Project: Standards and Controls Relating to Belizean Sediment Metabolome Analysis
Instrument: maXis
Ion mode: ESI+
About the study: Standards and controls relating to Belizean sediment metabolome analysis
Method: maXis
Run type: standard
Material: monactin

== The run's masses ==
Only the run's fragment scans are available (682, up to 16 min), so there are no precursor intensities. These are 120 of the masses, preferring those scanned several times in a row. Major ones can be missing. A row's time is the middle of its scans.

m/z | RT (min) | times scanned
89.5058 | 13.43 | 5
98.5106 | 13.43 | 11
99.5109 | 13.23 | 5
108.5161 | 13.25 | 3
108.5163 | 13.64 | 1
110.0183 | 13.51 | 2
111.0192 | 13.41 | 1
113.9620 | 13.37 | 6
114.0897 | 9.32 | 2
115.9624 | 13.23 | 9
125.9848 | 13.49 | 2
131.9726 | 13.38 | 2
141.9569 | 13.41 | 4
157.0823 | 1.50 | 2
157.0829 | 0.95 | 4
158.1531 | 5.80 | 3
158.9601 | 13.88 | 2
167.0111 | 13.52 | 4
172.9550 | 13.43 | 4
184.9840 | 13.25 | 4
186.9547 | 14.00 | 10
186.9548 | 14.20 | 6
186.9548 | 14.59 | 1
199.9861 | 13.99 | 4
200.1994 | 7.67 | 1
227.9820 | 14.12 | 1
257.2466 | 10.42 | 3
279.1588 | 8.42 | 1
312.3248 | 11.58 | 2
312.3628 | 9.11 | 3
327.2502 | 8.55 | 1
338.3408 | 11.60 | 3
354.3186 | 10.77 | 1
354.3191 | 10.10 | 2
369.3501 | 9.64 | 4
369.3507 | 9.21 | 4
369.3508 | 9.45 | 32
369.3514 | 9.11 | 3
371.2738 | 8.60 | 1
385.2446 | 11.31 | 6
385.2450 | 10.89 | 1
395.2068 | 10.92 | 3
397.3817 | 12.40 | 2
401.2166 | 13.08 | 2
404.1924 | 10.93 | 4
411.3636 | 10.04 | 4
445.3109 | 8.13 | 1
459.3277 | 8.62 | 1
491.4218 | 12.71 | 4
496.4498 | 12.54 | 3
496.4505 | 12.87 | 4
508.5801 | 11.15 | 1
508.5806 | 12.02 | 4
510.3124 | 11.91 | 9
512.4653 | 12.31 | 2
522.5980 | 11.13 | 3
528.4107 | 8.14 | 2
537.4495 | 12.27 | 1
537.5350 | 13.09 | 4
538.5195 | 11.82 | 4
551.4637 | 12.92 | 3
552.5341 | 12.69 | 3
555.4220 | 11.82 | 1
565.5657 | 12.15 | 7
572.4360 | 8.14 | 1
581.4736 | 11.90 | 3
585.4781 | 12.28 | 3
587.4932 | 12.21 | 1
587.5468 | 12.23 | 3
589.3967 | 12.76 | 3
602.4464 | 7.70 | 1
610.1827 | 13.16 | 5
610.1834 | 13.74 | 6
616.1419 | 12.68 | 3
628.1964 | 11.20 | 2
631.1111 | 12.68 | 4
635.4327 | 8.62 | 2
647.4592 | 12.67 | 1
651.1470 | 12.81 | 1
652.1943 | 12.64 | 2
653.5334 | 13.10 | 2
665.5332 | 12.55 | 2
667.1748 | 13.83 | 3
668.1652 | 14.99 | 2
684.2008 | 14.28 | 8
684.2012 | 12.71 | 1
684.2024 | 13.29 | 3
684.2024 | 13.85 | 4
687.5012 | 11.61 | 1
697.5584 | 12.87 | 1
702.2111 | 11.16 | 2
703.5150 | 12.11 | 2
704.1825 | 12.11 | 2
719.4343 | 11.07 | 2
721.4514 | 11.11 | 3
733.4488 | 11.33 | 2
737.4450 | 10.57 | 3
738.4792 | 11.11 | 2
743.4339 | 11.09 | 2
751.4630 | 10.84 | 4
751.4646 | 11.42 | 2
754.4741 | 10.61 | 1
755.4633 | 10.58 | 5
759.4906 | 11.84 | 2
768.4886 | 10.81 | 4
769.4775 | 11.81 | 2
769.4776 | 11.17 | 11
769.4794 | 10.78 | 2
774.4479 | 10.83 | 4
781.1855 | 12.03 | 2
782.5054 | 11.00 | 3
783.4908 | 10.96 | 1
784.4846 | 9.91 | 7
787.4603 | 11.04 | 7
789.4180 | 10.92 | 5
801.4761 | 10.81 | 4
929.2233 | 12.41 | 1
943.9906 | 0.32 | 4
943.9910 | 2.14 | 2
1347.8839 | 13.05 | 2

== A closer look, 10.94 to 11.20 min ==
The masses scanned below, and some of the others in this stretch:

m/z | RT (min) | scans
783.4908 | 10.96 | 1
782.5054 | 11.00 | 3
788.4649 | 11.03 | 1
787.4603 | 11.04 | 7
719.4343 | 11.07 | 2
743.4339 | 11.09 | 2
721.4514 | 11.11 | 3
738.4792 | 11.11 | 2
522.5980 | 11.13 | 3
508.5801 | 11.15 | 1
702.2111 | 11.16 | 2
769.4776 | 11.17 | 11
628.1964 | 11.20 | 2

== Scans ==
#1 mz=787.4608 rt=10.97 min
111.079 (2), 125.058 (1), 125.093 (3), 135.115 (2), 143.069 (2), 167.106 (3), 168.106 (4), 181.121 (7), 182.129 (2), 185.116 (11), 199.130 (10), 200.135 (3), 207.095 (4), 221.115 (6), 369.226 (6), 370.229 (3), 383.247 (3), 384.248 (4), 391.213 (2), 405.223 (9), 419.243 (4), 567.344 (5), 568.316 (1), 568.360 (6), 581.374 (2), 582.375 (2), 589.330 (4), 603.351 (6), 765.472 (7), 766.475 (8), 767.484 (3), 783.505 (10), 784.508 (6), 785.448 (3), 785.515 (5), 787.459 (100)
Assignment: Tentative composition C42H68NaO12+. This ion alone may not settle the call. Estimated probability 0.86.
Peak formulas, by exact mass: 111.079: C7H11O+ | 125.093: C6H14NaO+ | 135.115: C10H15+ | 143.069: C7H11O3+ | 167.106: C10H15O2+ | 181.121: C11H17O2+ | 185.116: C10H17O3+ | 199.130: C9H20NaO3+ | 221.115: C13H17O3+ | 369.226: C20H33O6+ | 384.248: C21H36O6+• | 567.344: C29H52NaO9+ | 568.316: C28H49NaO10+• | 603.351: C34H51O9+ | 787.459: precursor

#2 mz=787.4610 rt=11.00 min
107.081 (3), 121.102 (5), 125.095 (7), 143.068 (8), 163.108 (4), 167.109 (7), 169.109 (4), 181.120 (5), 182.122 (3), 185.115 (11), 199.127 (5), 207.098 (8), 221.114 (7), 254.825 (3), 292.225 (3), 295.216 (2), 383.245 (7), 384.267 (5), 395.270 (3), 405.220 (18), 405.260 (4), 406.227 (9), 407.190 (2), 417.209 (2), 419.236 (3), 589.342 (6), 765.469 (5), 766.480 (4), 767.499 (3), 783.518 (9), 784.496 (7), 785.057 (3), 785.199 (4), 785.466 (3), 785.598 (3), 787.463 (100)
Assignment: Fragments with one fitting formula: 125.095 C8H13O+, 107.081 C3H11N2O2+.

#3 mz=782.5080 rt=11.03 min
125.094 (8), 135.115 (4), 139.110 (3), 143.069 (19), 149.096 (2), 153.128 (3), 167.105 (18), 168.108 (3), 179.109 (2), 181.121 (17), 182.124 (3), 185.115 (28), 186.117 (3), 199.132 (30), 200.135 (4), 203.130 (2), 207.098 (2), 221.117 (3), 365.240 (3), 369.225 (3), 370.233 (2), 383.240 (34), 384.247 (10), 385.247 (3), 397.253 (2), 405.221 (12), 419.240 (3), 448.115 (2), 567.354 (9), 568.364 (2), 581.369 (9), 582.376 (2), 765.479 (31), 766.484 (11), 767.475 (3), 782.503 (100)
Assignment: [M+NH4]+ of C42H68O12; probably Dinactin, CCC1CC2CCC(O2)C(C)C(=O)OC(CC)CC2CCC(O2)C(C)C(=O)OC(C)CC2CCC(O2)C(C)C(=O)OC(C)CC2CCC(O2)C(C)C(=O)O1 or a near isomer. Estimated probability 0.89. Likely class: Macrolides and analogues.
Candidates for C42H68O12 [M+NH4]+, with the chance of each: Dinactin, CCC1CC2CCC(O2)C(C)C(=O)OC(CC)CC2CCC(O2)C(C)C(=O)OC(C)CC2CCC(O2)C(C)C(=O)OC(C)CC2CCC(O2)C(C)C(=O)O1: 92% | none of these: 8%
Peak formulas, by exact mass: 135.115: C10H15+ | 139.110: C9H15O+ | 143.069: C7H11O3+ | 149.096: C10H13O+ | 167.105: C10H15O2+ | 181.121: C11H17O2+ | 185.115: C10H17O3+ | 199.132: C11H19O3+ | 369.225: C20H33O6+ | 383.240: C21H35O6+ | 384.247: C21H36O6+• | 419.240: C24H35O6+ | 568.364: C27H54NO11+ | 782.503: precursor

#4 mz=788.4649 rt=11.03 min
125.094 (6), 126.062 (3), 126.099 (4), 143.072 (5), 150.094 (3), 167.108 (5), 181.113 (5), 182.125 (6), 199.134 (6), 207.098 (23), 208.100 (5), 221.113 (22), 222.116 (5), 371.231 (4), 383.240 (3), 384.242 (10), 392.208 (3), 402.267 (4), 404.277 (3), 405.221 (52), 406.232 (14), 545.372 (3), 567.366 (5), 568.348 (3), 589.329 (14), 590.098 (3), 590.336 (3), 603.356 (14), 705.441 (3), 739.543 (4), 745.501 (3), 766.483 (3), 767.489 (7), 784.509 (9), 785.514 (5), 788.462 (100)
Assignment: Tentatively Dinactin, CCC1CC2CCC(O2)C(C)C(=O)OC(C)CC2CCC(O2)C(C)C(=O)OC(CC)CC2CCC(O2)C(C)C(=O)OC(C)CC2CCC(O2)C(C)C(=O)O1 or a related isomer (C42H68O12, [M+Na]+). What was isolated is the M+1 isotope of that ion. Estimated probability 0.60.

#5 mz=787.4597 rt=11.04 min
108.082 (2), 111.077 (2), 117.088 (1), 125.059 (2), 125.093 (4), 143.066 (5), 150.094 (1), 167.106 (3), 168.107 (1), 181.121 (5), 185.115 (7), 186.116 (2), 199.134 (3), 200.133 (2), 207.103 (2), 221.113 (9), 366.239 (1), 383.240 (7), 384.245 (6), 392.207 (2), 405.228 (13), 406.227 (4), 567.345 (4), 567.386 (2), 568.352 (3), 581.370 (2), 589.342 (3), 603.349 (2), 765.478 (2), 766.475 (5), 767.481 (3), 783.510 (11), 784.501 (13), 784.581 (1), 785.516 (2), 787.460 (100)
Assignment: Comes out with scan 3, and together they fit one molecule, C42H68O12, as [M+NH4]+ there and [M+Na]+ here. From this scan alone: Fragments with one fitting formula: 167.106 C10H15O2+, 125.059 C7H9O2+.

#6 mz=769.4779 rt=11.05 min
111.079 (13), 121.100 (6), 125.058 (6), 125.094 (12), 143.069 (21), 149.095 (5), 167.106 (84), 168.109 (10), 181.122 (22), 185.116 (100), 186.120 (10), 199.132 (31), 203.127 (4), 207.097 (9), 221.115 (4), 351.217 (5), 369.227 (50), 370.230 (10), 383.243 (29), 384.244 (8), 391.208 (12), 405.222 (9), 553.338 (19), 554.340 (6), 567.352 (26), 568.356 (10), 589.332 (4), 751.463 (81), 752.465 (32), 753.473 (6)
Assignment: Mass differences fit H2O to 751.463. Fragments with one fitting formula: 121.100 C9H13+.

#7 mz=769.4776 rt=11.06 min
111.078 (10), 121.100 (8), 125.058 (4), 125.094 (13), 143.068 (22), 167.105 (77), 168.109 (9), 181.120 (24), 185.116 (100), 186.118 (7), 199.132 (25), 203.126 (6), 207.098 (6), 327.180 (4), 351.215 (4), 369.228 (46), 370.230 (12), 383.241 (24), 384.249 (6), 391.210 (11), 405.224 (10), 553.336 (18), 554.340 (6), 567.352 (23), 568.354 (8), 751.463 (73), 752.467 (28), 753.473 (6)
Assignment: Mass differences fit H2O to 751.463. Fragments with one fitting formula: 121.100 C9H13+.

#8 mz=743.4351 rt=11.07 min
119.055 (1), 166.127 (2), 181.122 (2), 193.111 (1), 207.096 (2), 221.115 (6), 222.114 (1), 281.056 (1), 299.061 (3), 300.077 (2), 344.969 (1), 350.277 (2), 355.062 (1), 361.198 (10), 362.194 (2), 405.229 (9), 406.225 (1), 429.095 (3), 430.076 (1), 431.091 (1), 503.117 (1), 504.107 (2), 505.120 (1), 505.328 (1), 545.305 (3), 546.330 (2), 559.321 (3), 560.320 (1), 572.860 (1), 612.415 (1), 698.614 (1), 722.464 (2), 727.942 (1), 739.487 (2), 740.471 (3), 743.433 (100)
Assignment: Tentative composition C40H64NaO11+. This ion alone may not settle the call.

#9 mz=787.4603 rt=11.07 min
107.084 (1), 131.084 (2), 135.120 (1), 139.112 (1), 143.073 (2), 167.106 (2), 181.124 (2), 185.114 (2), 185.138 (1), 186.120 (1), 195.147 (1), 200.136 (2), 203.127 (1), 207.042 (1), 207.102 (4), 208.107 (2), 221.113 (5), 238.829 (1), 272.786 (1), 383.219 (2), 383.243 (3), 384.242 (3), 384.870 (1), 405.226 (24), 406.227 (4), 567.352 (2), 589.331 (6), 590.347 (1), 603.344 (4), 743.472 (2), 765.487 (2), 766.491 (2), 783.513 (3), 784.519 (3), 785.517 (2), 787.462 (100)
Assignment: Elutes with scan 3, and the two masses fit one molecule, C42H68O12, as [M+NH4]+ there and [M+Na]+ here. From this scan alone: Fragments with one fitting formula: 167.106 C10H15O2+, 131.084 C10H11+.

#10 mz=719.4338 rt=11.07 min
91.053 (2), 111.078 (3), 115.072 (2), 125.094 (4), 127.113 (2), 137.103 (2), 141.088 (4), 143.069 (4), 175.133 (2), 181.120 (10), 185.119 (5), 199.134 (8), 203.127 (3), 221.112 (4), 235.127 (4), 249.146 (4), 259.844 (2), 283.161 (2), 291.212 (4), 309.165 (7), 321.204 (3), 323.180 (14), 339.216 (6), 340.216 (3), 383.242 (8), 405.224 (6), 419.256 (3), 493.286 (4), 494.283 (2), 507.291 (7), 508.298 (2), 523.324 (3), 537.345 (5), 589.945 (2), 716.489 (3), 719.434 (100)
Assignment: Fragments with one fitting formula: 143.069 C7H11O3+, 91.053 C7H7+.

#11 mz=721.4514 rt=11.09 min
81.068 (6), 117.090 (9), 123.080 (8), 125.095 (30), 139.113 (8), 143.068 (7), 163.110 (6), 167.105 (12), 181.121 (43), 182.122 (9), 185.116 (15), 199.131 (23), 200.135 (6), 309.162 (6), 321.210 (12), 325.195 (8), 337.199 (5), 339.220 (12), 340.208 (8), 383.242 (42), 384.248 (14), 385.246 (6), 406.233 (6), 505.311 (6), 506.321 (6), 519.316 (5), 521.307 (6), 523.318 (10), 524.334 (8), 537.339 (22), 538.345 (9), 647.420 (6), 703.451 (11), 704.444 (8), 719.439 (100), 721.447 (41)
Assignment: Tentative composition C40H65O11+.

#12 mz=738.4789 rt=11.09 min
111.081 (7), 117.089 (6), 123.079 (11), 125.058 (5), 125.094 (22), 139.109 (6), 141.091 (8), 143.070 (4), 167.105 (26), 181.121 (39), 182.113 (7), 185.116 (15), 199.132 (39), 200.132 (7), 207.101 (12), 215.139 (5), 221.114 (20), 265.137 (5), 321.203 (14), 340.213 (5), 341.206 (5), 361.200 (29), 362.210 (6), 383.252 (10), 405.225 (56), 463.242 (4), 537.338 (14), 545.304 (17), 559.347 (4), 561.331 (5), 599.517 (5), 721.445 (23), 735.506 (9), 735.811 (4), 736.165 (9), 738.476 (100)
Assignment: Tentative composition C40H68NO11+. This ion alone may not settle the call. Estimated probability 0.55.
Peak formulas, by exact mass: 111.081: C7H11O+ | 117.089: C6H13O2+ | 123.079: C8H11O+ | 125.058: C7H9O2+ | 143.070: C7H11O3+ | 167.105: C10H15O2+ | 181.121: C11H17O2+ | 185.116: C10H17O3+ | 199.132: C11H19O3+ | 207.101: C12H15O3+ | 321.203: C19H29O4+ | 361.200: C21H29O5+ | 362.210: C24H28NO2+ | 405.225: C23H33O6+ | 537.338: C30H49O8+ | 721.445: C40H65O11+ | 738.476: precursor

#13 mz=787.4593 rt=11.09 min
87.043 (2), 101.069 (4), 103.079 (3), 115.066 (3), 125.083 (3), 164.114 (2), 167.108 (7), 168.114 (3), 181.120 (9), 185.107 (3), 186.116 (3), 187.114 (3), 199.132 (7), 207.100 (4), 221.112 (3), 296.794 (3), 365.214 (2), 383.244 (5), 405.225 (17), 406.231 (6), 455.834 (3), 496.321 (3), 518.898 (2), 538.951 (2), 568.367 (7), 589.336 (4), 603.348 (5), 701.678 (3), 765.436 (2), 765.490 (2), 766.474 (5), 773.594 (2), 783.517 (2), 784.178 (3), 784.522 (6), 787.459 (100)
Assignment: Comes out with scan 3, and the two masses fit one molecule, C42H68O12, as [M+NH4]+ there and [M+Na]+ here. That would make the ion C42H68NaO12+.

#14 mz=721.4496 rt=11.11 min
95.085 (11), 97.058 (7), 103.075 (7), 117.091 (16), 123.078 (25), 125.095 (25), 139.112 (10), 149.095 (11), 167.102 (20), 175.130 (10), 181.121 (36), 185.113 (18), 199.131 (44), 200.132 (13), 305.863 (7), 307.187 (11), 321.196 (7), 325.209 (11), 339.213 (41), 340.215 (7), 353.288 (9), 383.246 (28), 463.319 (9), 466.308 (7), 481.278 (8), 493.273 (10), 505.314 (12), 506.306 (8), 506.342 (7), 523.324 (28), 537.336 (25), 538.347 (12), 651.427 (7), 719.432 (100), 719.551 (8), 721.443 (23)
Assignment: Tentative composition C40H65O11+. Estimated probability 0.89.
Peak formulas, by exact mass: 95.085: C7H11+ | 103.075: C5H11O2+ | 117.091: C6H13O2+ | 125.095: C8H13O+ | 149.095: C10H13O+ | 181.121: C11H17O2+ | 199.131: C11H19O3+ | 307.187: C18H27O4+ | 339.213: C19H31O5+ | 481.278: C26H41O8+ | 505.314: C29H45O7+ | 523.324: C29H47O8+ | 538.347: C30H50O8+• | 721.443: precursor

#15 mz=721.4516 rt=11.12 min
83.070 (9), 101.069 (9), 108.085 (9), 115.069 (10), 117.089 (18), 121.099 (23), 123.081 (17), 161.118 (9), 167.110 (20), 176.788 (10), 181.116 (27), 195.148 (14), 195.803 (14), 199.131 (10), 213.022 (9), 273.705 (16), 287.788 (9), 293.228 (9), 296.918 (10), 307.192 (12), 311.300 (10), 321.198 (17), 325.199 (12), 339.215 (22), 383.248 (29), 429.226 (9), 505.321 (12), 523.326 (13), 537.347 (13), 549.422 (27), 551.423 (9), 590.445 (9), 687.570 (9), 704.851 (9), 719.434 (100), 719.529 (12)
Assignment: Tentative composition C40H65O11+. This scan alone may not settle the call.

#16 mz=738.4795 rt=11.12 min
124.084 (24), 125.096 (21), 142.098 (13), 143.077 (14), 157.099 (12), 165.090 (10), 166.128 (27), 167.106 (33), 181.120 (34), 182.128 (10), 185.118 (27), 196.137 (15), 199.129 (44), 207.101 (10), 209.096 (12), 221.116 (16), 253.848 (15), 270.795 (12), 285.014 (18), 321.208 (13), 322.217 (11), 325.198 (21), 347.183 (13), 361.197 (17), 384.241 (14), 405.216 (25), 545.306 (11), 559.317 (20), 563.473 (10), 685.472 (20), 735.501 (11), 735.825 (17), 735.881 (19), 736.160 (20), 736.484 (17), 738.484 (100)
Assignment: Fragments with one fitting formula: 167.106 C10H15O2+, 125.096 C8H13O+.

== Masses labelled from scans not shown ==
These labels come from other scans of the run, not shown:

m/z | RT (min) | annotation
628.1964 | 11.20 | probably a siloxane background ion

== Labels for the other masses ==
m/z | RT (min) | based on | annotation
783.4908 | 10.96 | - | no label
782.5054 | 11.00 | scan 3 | likely Dinactin or an isomer, C42H68O12 [M+NH4]+, usually a lab contaminant
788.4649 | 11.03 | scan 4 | perhaps an isotope peak of C42H68NaO12+
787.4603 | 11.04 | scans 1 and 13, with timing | probably [M+Na]+ of the molecule that gives 782.5054 (likely Dinactin or an isomer), usually a lab contaminant
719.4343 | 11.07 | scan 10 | no label
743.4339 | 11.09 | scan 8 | tentatively C40H64NaO11+
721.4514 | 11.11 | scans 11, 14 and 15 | tentatively C40H65O11+
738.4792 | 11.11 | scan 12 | tentatively C40H68NO11+
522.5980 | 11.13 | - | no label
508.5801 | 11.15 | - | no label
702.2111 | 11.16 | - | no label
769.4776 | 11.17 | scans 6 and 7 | no label

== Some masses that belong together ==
- At 11.00 min, 2 masses probably come from one molecule, likely Dinactin or an isomer (C42H68O12), usually a lab contaminant: 782.5054 [M+NH4]+ and 787.4603 [M+Na]+.